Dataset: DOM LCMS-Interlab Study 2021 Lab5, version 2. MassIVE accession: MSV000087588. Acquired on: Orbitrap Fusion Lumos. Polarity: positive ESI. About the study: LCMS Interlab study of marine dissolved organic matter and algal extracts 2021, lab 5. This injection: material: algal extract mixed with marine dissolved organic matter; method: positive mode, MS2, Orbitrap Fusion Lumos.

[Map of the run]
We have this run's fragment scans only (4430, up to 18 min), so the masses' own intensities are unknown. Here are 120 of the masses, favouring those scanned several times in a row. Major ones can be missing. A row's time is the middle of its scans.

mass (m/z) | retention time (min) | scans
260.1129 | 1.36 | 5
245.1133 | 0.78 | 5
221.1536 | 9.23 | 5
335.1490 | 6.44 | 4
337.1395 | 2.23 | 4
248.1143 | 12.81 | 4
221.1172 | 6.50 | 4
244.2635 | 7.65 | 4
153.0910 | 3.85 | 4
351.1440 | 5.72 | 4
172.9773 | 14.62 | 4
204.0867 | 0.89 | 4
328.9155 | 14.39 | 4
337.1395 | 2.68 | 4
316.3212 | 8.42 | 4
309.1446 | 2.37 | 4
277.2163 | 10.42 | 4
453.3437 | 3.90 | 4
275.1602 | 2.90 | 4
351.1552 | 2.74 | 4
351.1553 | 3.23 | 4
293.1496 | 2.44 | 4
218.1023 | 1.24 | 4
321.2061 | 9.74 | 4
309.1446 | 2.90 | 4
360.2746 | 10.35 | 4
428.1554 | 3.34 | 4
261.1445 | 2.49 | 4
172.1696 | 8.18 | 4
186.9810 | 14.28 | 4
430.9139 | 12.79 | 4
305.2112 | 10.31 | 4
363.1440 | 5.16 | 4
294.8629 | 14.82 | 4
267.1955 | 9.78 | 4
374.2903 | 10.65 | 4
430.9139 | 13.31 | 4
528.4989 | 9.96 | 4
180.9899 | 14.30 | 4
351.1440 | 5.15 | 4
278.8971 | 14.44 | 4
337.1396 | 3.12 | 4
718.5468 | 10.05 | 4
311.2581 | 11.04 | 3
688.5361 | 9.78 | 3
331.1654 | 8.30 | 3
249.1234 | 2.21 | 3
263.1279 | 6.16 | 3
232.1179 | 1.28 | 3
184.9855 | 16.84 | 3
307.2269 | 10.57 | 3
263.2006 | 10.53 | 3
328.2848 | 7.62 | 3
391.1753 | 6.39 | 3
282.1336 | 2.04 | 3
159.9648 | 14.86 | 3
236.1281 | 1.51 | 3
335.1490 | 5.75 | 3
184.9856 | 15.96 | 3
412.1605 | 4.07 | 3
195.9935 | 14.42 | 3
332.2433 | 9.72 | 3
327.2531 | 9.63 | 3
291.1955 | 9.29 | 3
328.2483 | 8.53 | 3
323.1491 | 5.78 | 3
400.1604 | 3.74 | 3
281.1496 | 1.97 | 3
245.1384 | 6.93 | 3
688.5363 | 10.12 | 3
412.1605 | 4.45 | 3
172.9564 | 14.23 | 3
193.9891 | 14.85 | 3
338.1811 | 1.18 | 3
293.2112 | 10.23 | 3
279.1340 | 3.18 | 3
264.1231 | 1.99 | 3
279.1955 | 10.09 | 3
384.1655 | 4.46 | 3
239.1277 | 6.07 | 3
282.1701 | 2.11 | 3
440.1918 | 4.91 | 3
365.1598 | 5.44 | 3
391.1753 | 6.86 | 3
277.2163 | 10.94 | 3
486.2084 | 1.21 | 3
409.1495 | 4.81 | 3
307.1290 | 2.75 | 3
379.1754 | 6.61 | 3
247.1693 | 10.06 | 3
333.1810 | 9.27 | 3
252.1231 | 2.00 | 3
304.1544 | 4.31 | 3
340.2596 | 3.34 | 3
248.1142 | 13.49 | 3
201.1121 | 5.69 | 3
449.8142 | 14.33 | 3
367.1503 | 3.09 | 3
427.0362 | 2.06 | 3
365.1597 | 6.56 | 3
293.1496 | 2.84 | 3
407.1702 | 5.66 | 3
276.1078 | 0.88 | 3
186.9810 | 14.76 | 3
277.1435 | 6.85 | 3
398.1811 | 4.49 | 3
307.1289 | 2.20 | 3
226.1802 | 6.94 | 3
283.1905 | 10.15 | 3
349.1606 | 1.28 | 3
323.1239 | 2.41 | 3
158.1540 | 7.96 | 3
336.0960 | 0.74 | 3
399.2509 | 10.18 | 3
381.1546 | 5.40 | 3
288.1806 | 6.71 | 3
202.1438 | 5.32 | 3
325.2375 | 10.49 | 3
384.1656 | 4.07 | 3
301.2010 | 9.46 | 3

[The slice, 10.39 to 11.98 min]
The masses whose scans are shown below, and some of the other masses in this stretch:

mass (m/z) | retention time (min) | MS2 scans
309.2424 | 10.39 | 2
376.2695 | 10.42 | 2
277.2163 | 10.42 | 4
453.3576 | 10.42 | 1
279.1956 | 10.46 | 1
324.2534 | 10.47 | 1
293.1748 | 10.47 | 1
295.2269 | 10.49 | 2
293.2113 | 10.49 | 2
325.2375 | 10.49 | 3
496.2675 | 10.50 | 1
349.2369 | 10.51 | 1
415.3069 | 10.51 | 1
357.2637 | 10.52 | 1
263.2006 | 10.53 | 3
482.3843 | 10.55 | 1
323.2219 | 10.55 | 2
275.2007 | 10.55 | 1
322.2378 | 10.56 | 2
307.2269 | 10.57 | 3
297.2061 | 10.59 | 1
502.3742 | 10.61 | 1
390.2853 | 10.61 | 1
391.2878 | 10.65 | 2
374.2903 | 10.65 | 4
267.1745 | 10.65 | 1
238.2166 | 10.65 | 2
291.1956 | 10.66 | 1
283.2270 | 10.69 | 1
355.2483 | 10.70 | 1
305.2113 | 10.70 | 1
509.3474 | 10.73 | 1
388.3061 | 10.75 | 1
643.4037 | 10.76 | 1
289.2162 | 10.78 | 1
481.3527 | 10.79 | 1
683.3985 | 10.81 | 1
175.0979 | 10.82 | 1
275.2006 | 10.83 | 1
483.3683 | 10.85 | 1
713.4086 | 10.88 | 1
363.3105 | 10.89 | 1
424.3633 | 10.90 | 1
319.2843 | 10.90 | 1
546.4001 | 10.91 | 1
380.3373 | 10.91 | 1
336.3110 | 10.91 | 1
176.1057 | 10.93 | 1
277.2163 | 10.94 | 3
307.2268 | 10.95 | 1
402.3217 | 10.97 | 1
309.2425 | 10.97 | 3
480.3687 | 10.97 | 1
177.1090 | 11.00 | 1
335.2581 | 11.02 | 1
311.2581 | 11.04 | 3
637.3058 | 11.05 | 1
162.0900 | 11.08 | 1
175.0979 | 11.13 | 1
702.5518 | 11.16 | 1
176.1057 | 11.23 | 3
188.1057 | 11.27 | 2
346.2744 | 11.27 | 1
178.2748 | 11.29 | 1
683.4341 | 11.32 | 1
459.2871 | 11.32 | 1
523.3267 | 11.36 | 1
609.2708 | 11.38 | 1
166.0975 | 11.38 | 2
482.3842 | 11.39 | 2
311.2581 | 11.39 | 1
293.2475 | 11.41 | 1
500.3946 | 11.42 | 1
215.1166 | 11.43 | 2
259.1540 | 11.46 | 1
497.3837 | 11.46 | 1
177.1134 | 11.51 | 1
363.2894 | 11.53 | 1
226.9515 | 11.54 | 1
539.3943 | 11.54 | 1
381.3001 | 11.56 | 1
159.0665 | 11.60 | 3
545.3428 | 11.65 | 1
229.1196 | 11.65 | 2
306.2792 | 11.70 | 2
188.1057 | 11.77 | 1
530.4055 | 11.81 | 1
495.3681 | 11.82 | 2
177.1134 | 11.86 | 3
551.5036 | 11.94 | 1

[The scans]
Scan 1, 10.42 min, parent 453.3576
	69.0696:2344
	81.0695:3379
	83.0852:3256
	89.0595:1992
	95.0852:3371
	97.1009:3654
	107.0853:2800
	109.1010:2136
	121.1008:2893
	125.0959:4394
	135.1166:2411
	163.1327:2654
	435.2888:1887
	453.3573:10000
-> Ion C27H49O5+, likely [M+H]+ of C27H48O5; structure open.
Peaks:
m/z 69.0696 C5H9+
m/z 81.0695 C6H9+
m/z 83.0852 C6H11+
m/z 95.0852 C7H11+
m/z 97.1009 C7H13+
m/z 107.0853 C8H11+
m/z 109.1010 C8H13+
m/z 121.1008 C9H13+
m/z 125.0959 C8H13O+
m/z 135.1166 C10H15+
m/z 163.1327 C8H19O3+
m/z 453.3573 precursor

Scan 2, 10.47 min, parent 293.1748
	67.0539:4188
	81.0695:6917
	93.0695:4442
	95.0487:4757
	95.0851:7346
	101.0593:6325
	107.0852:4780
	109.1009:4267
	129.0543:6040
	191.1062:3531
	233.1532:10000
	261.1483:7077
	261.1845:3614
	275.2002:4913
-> Composition C17H25O4+; not identified further. A better scan would help confirm this.
Peaks:
m/z 67.0539 C5H7+
m/z 81.0695 C6H9+
m/z 93.0695 C7H9+
m/z 95.0487 C6H7O+
m/z 95.0851 C7H11+
m/z 101.0593 C5H9O2+
m/z 107.0852 C8H11+
m/z 109.1009 C8H13+
m/z 129.0543 C6H9O3+
m/z 191.1062 C12H15O2+
m/z 233.1532 C15H21O2+
m/z 261.1483 C16H21O3+

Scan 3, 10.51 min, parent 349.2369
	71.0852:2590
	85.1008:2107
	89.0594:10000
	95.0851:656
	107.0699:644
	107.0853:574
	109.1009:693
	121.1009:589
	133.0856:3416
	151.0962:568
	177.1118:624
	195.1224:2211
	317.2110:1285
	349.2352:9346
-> Ion C21H33O4+, likely [M+H]+ of C21H32O4; structure open.
Peaks:
m/z 71.0852 C5H11+
m/z 85.1008 C6H13+
m/z 95.0851 C7H11+
m/z 107.0699 C4H11O3+
m/z 107.0853 C8H11+
m/z 109.1009 C8H13+
m/z 121.1009 C9H13+
m/z 151.0962 C6H15O4+
m/z 317.2110 C20H29O3+
m/z 349.2352 precursor

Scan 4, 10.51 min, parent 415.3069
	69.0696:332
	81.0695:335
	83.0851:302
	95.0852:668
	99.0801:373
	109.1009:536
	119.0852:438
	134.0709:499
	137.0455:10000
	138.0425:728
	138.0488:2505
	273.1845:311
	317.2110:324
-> Ranked ion formulas (unconfirmed): C24H39N4O2+ 0.34. Low-mass fragments fit 137.0455 C5H5N4O+, 109.1009 C8H13+, 95.0852 C7H11+.

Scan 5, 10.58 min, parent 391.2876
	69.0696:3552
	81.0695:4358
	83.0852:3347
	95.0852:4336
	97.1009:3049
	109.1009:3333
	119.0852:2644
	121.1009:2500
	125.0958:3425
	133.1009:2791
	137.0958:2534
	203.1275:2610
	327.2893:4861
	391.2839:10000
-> Best ion formula, uncertain: C20H40NO6+. The selected precursor is its M+1 isotope peak.

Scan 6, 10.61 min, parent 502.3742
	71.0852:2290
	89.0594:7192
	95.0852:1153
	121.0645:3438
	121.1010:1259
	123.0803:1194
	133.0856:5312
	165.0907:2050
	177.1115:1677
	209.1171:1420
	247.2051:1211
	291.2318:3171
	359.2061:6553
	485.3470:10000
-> Ion C27H52NO7+, likely [M+NH4]+ of C27H48O7; structure open. Class: Benzene and substituted derivatives.
Peaks:
m/z 71.0852 C5H11+
m/z 95.0852 C7H11+
m/z 121.0645 C8H9O+
m/z 121.1010 C9H13+
m/z 123.0803 C8H11O+
m/z 165.0907 C10H13O2+
m/z 209.1171 C12H17O3+
m/z 247.2051 C17H27O+
m/z 359.2061 C18H31O7+
m/z 485.3470 C27H49O7+
Structure candidates for C27H48O7 [M+NH4]+, most likely first:
CCCCCCC(C)(C)c1ccc(OCCOCCOCCOCCOCCOCCO)cc1 (0.21)
CCCCCCCCCc1ccc(OCCOCCOCCOCCOCCOCCO)cc1 (0.14)
none of these (0.65)

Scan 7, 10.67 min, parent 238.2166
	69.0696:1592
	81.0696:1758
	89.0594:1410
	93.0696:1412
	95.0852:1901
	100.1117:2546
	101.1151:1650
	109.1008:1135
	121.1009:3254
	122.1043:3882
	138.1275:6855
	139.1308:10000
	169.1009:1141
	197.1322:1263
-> Best ion formula, uncertain: C15H28NO+.
Peaks:
m/z 69.0696 C5H9+
m/z 81.0696 C6H9+
m/z 93.0696 C7H9+
m/z 95.0852 C7H11+
m/z 100.1117 C6H14N+
m/z 109.1008 C8H13+
m/z 121.1009 C9H13+
m/z 138.1275 C9H16N+

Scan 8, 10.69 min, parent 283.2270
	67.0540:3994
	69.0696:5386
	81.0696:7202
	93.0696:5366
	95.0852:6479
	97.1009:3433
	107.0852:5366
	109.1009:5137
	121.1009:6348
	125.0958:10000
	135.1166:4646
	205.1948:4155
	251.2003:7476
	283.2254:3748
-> A weak lead: FA 16:2;O methyl ester, C17H30O3, [M+H]+.
Peaks:
m/z 67.0540 C5H7+
m/z 69.0696 C5H9+
m/z 81.0696 C6H9+
m/z 93.0696 C7H9+
m/z 95.0852 C7H11+
m/z 97.1009 C7H13+
m/z 107.0852 C8H11+
m/z 109.1009 C8H13+
m/z 121.1009 C9H13+
m/z 125.0958 C8H13O+
m/z 135.1166 C10H15+
m/z 205.1948 C15H25+
m/z 251.2003 C16H27O2+
m/z 283.2254 precursor

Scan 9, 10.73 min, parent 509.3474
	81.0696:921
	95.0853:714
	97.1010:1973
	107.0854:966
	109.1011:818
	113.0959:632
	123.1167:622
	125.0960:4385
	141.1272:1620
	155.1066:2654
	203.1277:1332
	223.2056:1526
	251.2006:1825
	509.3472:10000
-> Best ion formula, uncertain: C29H49O7+.
Peaks:
m/z 81.0696 C6H9+
m/z 95.0853 C7H11+
m/z 97.1010 C7H13+
m/z 107.0854 C8H11+
m/z 109.1011 C8H13+
m/z 113.0959 C7H13O+
m/z 123.1167 C9H15+
m/z 125.0960 C8H13O+
m/z 141.1272 C9H17O+
m/z 155.1066 C9H15O2+
m/z 203.1277 C10H19O4+
m/z 223.2056 C15H27O+
m/z 251.2006 C16H27O2+
m/z 509.3472 precursor

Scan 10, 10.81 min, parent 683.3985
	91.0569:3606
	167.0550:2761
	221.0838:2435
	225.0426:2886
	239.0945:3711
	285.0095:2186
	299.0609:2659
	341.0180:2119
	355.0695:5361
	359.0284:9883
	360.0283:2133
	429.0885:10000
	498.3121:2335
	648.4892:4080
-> Reads as siloxane background ion.

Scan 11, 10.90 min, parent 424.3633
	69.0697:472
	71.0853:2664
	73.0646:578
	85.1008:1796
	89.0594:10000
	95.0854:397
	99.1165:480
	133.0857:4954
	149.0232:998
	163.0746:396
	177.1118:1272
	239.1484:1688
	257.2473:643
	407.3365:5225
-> Likely Laureth-5, CCCCCCCCCCCCOCCOCCOCCOCCOCCO or a close isomer (C22H46O6, [M+NH4]+). Class: Organooxygen compounds.
Peaks:
m/z 69.0697 C5H9+
m/z 71.0853 C5H11+
m/z 73.0646 C4H9O+
m/z 85.1008 C6H13+
m/z 99.1165 C7H15+
m/z 239.1484 C10H23O6+
m/z 407.3365 C22H47O6+

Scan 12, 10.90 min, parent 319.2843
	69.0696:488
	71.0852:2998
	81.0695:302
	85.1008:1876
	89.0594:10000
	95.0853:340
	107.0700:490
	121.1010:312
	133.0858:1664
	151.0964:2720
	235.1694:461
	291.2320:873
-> Formula C18H38O4, ion [M+H]+. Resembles Triethylene Glycol Monododecyl Ether (CCCCCCCCCCCCOCCOCCOCCO) but not peak for peak; possibly an isomer. The spectrum does not place double bonds or branches.
Peaks:
m/z 71.0852 C5H11+
m/z 85.1008 C6H13+
m/z 107.0700 C4H11O3+
m/z 151.0964 C6H15O4+

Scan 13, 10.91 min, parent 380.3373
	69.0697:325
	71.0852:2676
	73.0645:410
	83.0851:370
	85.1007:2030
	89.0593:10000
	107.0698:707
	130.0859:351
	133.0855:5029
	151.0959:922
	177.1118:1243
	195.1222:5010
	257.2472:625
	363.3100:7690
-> Likely 3,6,9,12-Tetraoxatetracosan-1-ol, CCCCCCCCCCCCOCCOCCOCCOCCO or a close isomer (C20H42O5, [M+NH4]+). Class: Organooxygen compounds.
Peaks:
m/z 71.0852 C5H11+
m/z 73.0645 C4H9O+
m/z 85.1007 C6H13+
m/z 107.0698 C4H11O3+
m/z 151.0959 C6H15O4+
m/z 195.1222 C8H19O5+
m/z 363.3100 C20H43O5+

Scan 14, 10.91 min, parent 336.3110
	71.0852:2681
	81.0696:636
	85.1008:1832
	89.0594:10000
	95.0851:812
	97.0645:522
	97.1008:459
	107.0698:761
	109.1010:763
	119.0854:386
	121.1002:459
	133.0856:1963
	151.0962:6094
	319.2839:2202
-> Appears at about the same time as scan 12, and together they fit one molecule, C18H38O4, as [M+H]+ there and [M+NH4]+ here. Tentatively Triethylene Glycol Monododecyl Ether, CCCCCCCCCCCCOCCOCCOCCO or a related isomer (C18H38O4, [M+NH4]+). Class: Organooxygen compounds.
Peaks:
m/z 71.0852 C5H11+
m/z 81.0696 C6H9+
m/z 85.1008 C6H13+
m/z 95.0851 C7H11+
m/z 97.0645 C6H9O+
m/z 97.1008 C7H13+
m/z 107.0698 C4H11O3+
m/z 109.1010 C8H13+
m/z 121.1002 C9H13+
m/z 151.0962 C6H15O4+
m/z 319.2839 C18H39O4+

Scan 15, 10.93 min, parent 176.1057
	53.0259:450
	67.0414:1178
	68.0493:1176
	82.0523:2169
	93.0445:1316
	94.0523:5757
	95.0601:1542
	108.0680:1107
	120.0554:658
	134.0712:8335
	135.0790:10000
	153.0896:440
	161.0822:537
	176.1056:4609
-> Low-mass fragments fit 161.0822 C8H9N4+, 134.0712 C7H8N3+, 120.0554 C6H6N3+, 68.0493 C4H6N+.

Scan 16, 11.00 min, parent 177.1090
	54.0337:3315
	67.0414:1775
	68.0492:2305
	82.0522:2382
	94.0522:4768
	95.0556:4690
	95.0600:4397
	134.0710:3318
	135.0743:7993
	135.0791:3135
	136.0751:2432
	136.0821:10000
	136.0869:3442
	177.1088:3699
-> Low-mass fragments fit 95.0600 C5H7N2+, 68.0492 C4H6N+, 54.0337 C3H4N+.

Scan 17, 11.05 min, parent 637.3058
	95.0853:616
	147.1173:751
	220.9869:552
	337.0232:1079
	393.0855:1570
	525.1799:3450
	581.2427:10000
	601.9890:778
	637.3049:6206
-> Neutral losses: C4H8 to 581.2427. Low-mass fragments fit 95.0853 C7H11+.

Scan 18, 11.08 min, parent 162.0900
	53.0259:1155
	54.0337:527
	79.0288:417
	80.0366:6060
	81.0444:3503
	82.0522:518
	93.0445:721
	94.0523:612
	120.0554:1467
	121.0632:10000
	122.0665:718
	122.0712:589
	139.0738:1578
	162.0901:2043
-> Low-mass fragments fit 122.0712 C6H8N3+, 120.0554 C6H6N3+, 93.0445 C5H5N2+, 54.0337 C3H4N+.

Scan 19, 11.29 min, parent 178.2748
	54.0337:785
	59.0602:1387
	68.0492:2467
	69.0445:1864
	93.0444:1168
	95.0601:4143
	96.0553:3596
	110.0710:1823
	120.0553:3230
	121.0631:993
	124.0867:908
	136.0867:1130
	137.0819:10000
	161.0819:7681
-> No annotation.

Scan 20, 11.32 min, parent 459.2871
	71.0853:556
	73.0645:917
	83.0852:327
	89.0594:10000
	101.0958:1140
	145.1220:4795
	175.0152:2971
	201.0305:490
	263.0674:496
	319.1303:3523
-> Ranked ion formulas (unconfirmed): C24H44O6P+ 0.65; C26H44KO4+ 0.15; C29H40NaO3+ 0.08. The first would be C24H43O6P as [M+H]+. Under C24H44O6P+: peaks explained: 319.1303 C14H24O6P+, 263.0674 C10H16O6P+, 201.0305 C8H10O4P+, 175.0152 C6H8O4P+, 145.1220 C8H17O2+, 101.0958 C6H13O+, 73.0645 C4H9O+, 71.0853 C5H11+.

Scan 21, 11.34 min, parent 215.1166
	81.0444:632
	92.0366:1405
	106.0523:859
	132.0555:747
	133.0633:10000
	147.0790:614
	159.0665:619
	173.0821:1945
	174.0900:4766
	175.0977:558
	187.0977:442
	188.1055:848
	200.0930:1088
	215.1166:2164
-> Low-mass fragments fit 173.0821 C9H9N4+, 159.0665 C8H7N4+, 81.0444 C4H5N2+.

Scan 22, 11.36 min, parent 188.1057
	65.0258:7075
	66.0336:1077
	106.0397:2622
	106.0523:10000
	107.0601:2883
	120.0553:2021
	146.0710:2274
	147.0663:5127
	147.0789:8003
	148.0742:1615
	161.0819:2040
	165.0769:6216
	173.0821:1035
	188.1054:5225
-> Low-mass fragments fit 173.0821 C9H9N4+, 161.0819 C8H9N4+, 147.0663 C7H7N4+, 146.0710 C8H8N3+, 120.0553 C6H6N3+, 66.0336 C4H4N+.

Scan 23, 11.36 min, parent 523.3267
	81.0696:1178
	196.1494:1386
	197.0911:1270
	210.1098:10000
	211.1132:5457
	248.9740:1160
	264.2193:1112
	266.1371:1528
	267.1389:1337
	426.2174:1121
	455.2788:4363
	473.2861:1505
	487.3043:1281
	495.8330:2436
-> Best ion formula, uncertain: C29H47O8+. A better scan would help confirm this.

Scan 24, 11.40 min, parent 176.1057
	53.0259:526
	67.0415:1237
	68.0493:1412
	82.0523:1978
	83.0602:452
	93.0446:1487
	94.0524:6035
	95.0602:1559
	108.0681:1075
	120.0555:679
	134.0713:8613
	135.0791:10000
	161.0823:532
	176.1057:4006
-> Low-mass fragments fit 161.0823 C8H9N4+, 134.0713 C7H8N3+, 120.0555 C6H6N3+, 68.0493 C4H6N+.

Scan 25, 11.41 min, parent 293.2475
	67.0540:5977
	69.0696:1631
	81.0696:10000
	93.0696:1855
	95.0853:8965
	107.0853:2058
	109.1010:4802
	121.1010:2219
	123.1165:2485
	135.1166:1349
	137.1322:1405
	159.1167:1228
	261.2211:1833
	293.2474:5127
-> A weak lead: FA 18:3 methyl ester, C19H32O2, [M+H]+.
Peaks:
m/z 67.0540 C5H7+
m/z 69.0696 C5H9+
m/z 81.0696 C6H9+
m/z 93.0696 C7H9+
m/z 95.0853 C7H11+
m/z 107.0853 C8H11+
m/z 109.1010 C8H13+
m/z 121.1010 C9H13+
m/z 123.1165 C9H15+
m/z 135.1166 C10H15+
m/z 137.1322 C10H17+
m/z 159.1167 C12H15+
m/z 261.2211 C18H29O+
m/z 293.2474 precursor

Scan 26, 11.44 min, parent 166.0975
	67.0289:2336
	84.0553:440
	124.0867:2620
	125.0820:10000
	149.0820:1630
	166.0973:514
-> Best ion formula, uncertain: C8H12N3O+. The call may need more than this one scan. Some main peaks are unassigned, so the spectrum may be mixed.

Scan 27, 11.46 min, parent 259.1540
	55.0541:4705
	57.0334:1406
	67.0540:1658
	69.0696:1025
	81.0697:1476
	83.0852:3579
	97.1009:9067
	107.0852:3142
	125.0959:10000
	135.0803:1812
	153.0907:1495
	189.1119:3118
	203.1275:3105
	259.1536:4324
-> Ion C13H23O5+, likely [M+H]+ of C13H22O5; structure open.
Peaks:
m/z 55.0541 C4H7+
m/z 57.0334 C3H5O+
m/z 67.0540 C5H7+
m/z 69.0696 C5H9+
m/z 81.0697 C6H9+
m/z 83.0852 C6H11+
m/z 97.1009 C7H13+
m/z 107.0852 C8H11+
m/z 125.0959 C8H13O+
m/z 135.0803 C9H11O+
m/z 153.0907 C9H13O2+
m/z 189.1119 C9H17O4+
m/z 203.1275 C10H19O4+
m/z 259.1536 precursor
Structure candidates for C13H22O5 [M+H]+, most likely first:
COC(=O)CCCCCCCC(=O)OCC1CO1 (in silico) (0.05)
9-[(3-methyloxiran-2-yl)methoxy]-9-oxononanoic acid, CC1OC1COC(=O)CCCCCCCC(=O)O (0.04)
10-(oxiran-2-ylmethoxy)-10-oxodecanoic acid, O=C(O)CCCCCCCCC(=O)OCC1CO1 (0.03)
none of these (0.88)

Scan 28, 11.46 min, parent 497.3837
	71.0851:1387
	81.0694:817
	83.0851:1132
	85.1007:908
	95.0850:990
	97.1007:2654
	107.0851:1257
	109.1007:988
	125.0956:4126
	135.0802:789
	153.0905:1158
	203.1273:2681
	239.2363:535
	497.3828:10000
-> Best ion formula, uncertain: C29H53O6+.
Peaks:
m/z 71.0851 C5H11+
m/z 81.0694 C6H9+
m/z 83.0851 C6H11+
m/z 85.1007 C6H13+
m/z 95.0850 C7H11+
m/z 97.1007 C7H13+
m/z 107.0851 C8H11+
m/z 109.1007 C8H13+
m/z 125.0956 C8H13O+
m/z 135.0802 C9H11O+
m/z 153.0905 C9H13O2+
m/z 203.1273 C10H19O4+
m/z 239.2363 C16H31O+
m/z 497.3828 precursor

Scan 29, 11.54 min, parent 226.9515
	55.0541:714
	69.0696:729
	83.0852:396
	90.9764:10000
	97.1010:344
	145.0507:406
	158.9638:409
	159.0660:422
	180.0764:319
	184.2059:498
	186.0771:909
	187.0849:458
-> Reads as salt cluster ion. A better scan would help confirm this.

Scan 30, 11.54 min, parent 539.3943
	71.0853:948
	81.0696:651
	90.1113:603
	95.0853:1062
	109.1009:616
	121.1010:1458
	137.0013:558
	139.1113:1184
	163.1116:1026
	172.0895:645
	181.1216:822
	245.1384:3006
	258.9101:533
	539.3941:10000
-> Best ion formula, uncertain: C31H55O7+.
Peaks:
m/z 71.0853 C5H11+
m/z 81.0696 C6H9+
m/z 95.0853 C7H11+
m/z 109.1009 C8H13+
m/z 121.1010 C9H13+
m/z 139.1113 C9H15O+
m/z 163.1116 C11H15O+
m/z 181.1216 C11H17O2+
m/z 245.1384 C12H21O5+
m/z 539.3941 precursor

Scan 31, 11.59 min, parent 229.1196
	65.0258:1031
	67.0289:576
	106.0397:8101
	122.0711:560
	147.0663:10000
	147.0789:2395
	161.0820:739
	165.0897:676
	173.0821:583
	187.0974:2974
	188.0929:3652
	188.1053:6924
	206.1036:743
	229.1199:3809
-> Best ion formula, uncertain: C11H13N6+.
Peaks:
m/z 65.0258 C4H3N+•
m/z 67.0289 C3H3N2+
m/z 106.0397 C5H4N3+
m/z 122.0711 C6H8N3+
m/z 147.0663 C7H7N4+
m/z 147.0789 C8H9N3+•
m/z 161.0820 C8H9N4+
m/z 173.0821 C9H9N4+
m/z 187.0974 C10H11N4+
m/z 188.0929 C9H10N5+
m/z 188.1053 C10H12N4+•
m/z 229.1199 precursor

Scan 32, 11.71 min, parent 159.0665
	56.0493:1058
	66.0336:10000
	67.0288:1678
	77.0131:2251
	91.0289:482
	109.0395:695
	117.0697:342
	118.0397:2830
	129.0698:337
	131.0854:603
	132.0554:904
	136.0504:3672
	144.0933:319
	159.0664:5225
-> Ion C8H7N4+, likely [M+H]+ of C8H6N4; structure open.
Peaks:
m/z 66.0336 C4H4N+
m/z 67.0288 C3H3N2+
m/z 77.0131 C4HN2+
m/z 91.0289 C5H3N2+
m/z 118.0397 C6H4N3+
m/z 132.0554 C7H6N3+
m/z 159.0664 precursor

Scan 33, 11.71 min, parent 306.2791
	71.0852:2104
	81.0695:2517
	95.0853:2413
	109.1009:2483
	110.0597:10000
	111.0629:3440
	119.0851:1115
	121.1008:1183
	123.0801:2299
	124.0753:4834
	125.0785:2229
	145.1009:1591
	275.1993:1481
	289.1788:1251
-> Ion C20H36NO+, likely [M+H]+ of C20H35NO; structure open.
Peaks:
m/z 71.0852 C5H11+
m/z 81.0695 C6H9+
m/z 95.0853 C7H11+
m/z 109.1009 C8H13+
m/z 110.0597 C6H8NO+
m/z 119.0851 C9H11+
m/z 121.1008 C9H13+
m/z 123.0801 C8H11O+
m/z 124.0753 C7H10NO+
m/z 145.1009 C11H13+

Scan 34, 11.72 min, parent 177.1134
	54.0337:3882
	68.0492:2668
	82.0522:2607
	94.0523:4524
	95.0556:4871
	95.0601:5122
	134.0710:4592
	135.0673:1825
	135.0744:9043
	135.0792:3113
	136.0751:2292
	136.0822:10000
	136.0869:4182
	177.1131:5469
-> Best ion formula, uncertain: C9H13N4+.
Peaks:
m/z 54.0337 C3H4N+
m/z 68.0492 C4H6N+
m/z 94.0523 C5H6N2+•
m/z 95.0601 C5H7N2+
m/z 134.0710 C7H8N3+
m/z 135.0792 C7H9N3+•
m/z 136.0869 C7H10N3+
m/z 177.1131 precursor

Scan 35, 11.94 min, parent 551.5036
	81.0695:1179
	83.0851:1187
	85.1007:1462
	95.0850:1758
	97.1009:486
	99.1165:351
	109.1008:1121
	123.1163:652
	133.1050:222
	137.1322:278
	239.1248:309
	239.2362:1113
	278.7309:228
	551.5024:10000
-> Best ion formula, uncertain: C35H67O4+.
Peaks:
m/z 81.0695 C6H9+
m/z 83.0851 C6H11+
m/z 85.1007 C6H13+
m/z 95.0850 C7H11+
m/z 97.1009 C7H13+
m/z 99.1165 C7H15+
m/z 109.1008 C8H13+
m/z 123.1163 C9H15+
m/z 137.1322 C10H17+
m/z 239.2362 C16H31O+
m/z 551.5024 precursor

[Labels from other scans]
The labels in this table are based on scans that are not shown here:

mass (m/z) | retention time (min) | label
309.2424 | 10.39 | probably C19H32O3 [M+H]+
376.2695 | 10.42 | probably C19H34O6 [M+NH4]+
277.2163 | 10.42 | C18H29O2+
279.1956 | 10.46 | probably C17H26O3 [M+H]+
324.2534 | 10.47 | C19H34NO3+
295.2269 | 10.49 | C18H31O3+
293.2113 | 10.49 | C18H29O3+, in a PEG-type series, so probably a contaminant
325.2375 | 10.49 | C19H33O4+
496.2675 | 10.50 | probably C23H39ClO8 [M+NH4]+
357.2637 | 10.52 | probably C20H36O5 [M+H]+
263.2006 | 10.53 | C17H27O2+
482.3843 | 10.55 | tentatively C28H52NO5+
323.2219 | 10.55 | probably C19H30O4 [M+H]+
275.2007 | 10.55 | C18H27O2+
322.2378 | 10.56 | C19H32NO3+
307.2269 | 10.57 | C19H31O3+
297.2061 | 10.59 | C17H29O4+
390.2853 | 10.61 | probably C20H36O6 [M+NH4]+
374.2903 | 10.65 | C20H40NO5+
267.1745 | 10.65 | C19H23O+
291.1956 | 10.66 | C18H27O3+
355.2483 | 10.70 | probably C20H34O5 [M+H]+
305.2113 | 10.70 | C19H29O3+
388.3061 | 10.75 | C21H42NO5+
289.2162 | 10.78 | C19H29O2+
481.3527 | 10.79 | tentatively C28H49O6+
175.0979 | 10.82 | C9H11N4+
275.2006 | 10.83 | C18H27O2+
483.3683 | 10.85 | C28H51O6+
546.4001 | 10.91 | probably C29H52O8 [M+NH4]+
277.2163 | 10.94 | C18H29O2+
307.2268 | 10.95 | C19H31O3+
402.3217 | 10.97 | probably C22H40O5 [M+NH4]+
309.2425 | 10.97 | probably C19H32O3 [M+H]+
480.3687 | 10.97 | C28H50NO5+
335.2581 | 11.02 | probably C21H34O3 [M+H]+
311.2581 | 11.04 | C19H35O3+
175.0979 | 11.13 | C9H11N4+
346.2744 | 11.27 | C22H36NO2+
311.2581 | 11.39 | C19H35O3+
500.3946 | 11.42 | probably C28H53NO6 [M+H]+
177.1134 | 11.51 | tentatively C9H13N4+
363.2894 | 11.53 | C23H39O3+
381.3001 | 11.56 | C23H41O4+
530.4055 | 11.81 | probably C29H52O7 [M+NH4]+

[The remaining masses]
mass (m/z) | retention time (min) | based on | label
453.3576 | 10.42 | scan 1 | probably C27H48O5 [M+H]+
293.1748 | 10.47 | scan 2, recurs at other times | probably C17H25O4+ (perhaps background, or a peak's tail)
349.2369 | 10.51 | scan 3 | probably C21H32O4 [M+H]+
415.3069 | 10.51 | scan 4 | not assigned
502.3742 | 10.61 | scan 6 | probably C27H48O7 [M+NH4]+
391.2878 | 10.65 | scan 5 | perhaps an isotope peak of C20H40NO6+
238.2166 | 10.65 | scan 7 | tentatively C15H28NO+
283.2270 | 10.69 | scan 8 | tentatively FA 16:2;O methyl ester, C17H30O3 [M+H]+
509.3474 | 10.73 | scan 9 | tentatively C29H49O7+
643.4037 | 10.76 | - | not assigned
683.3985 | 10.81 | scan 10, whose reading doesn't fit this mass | not assigned
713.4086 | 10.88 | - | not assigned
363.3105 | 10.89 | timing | probably [M+H]+ of the molecule that gives 380.3373 (likely 3,6,9,12-Tetraoxatetracosan-1-ol or an isomer), usually a lab contaminant
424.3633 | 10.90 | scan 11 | likely Laureth-5 or an isomer, C22H46O6 [M+NH4]+, usually a lab contaminant
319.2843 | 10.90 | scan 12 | tentatively Triethylene Glycol Monododecyl Ether or an isomer, C18H38O4 [M+H]+, usually a lab contaminant
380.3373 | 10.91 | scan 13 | likely 3,6,9,12-Tetraoxatetracosan-1-ol or an isomer, C20H42O5 [M+NH4]+, usually a lab contaminant
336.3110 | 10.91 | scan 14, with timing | probably [M+NH4]+ of the molecule that gives 319.2843 (tentatively Triethylene Glycol Monododecyl Ether or an isomer), usually a lab contaminant
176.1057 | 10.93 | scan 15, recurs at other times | not assigned (perhaps background, or a peak's tail)
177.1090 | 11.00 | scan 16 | not assigned
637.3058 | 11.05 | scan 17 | not assigned
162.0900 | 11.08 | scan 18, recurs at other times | not assigned (perhaps background, or a peak's tail)
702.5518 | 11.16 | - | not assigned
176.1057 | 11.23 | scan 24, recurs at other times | not assigned (perhaps background, or a peak's tail)
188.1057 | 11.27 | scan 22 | not assigned
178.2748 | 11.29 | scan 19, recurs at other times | not assigned (perhaps background, or a peak's tail)
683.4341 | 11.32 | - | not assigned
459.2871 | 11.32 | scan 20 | not assigned
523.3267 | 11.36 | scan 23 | tentatively C29H47O8+
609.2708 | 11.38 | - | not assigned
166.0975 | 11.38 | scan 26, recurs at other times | tentatively C8H12N3O+ (the spectrum may be mixed) (perhaps background, or a peak's tail)
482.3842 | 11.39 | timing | probably [M+H-H2O]+ of the molecule that gives 500.3946 (C28H53NO6)
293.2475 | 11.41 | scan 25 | tentatively FA 18:3 methyl ester, C19H32O2 [M+H]+
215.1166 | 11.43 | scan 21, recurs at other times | not assigned (perhaps background, or a peak's tail)
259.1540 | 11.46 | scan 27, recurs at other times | probably C13H22O5 [M+H]+ (perhaps background, or a peak's tail)
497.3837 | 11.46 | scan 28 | tentatively C29H53O6+
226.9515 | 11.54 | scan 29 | probably a salt cluster ion
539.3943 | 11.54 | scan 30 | tentatively C31H55O7+
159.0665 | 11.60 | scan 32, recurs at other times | probably C8H6N4 [M+H]+ (perhaps background, or a peak's tail)
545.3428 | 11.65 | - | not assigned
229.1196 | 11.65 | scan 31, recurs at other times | tentatively C11H13N6+ (perhaps background, or a peak's tail)
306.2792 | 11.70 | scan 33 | probably C20H35NO [M+H]+
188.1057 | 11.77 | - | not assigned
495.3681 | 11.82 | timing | probably [M+H-H2O]+ of the molecule that gives 530.4055 (C29H52O7)
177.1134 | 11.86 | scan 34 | tentatively C9H13N4+
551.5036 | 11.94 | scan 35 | tentatively C35H67O4+

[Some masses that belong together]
- At 10.90 min, 2 masses probably come from one molecule, tentatively Triethylene Glycol Monododecyl Ether or an isomer (C18H38O4), usually a lab contaminant: 319.2843 [M+H]+ and 336.3110 [M+NH4]+.
- At 10.91 min, 2 masses probably come from one molecule, likely 3,6,9,12-Tetraoxatetracosan-1-ol or an isomer (C20H42O5), usually a lab contaminant: 380.3373 [M+NH4]+ and 363.3105 [M+H]+.
- At 11.42 min, 2 masses probably come from one molecule, C28H53NO6: 500.3946 [M+H]+ and 482.3842 [M+H-H2O]+.
- At 11.81 min, 2 masses probably come from one molecule, C29H52O7: 530.4055 [M+NH4]+ and 495.3681 [M+H-H2O]+.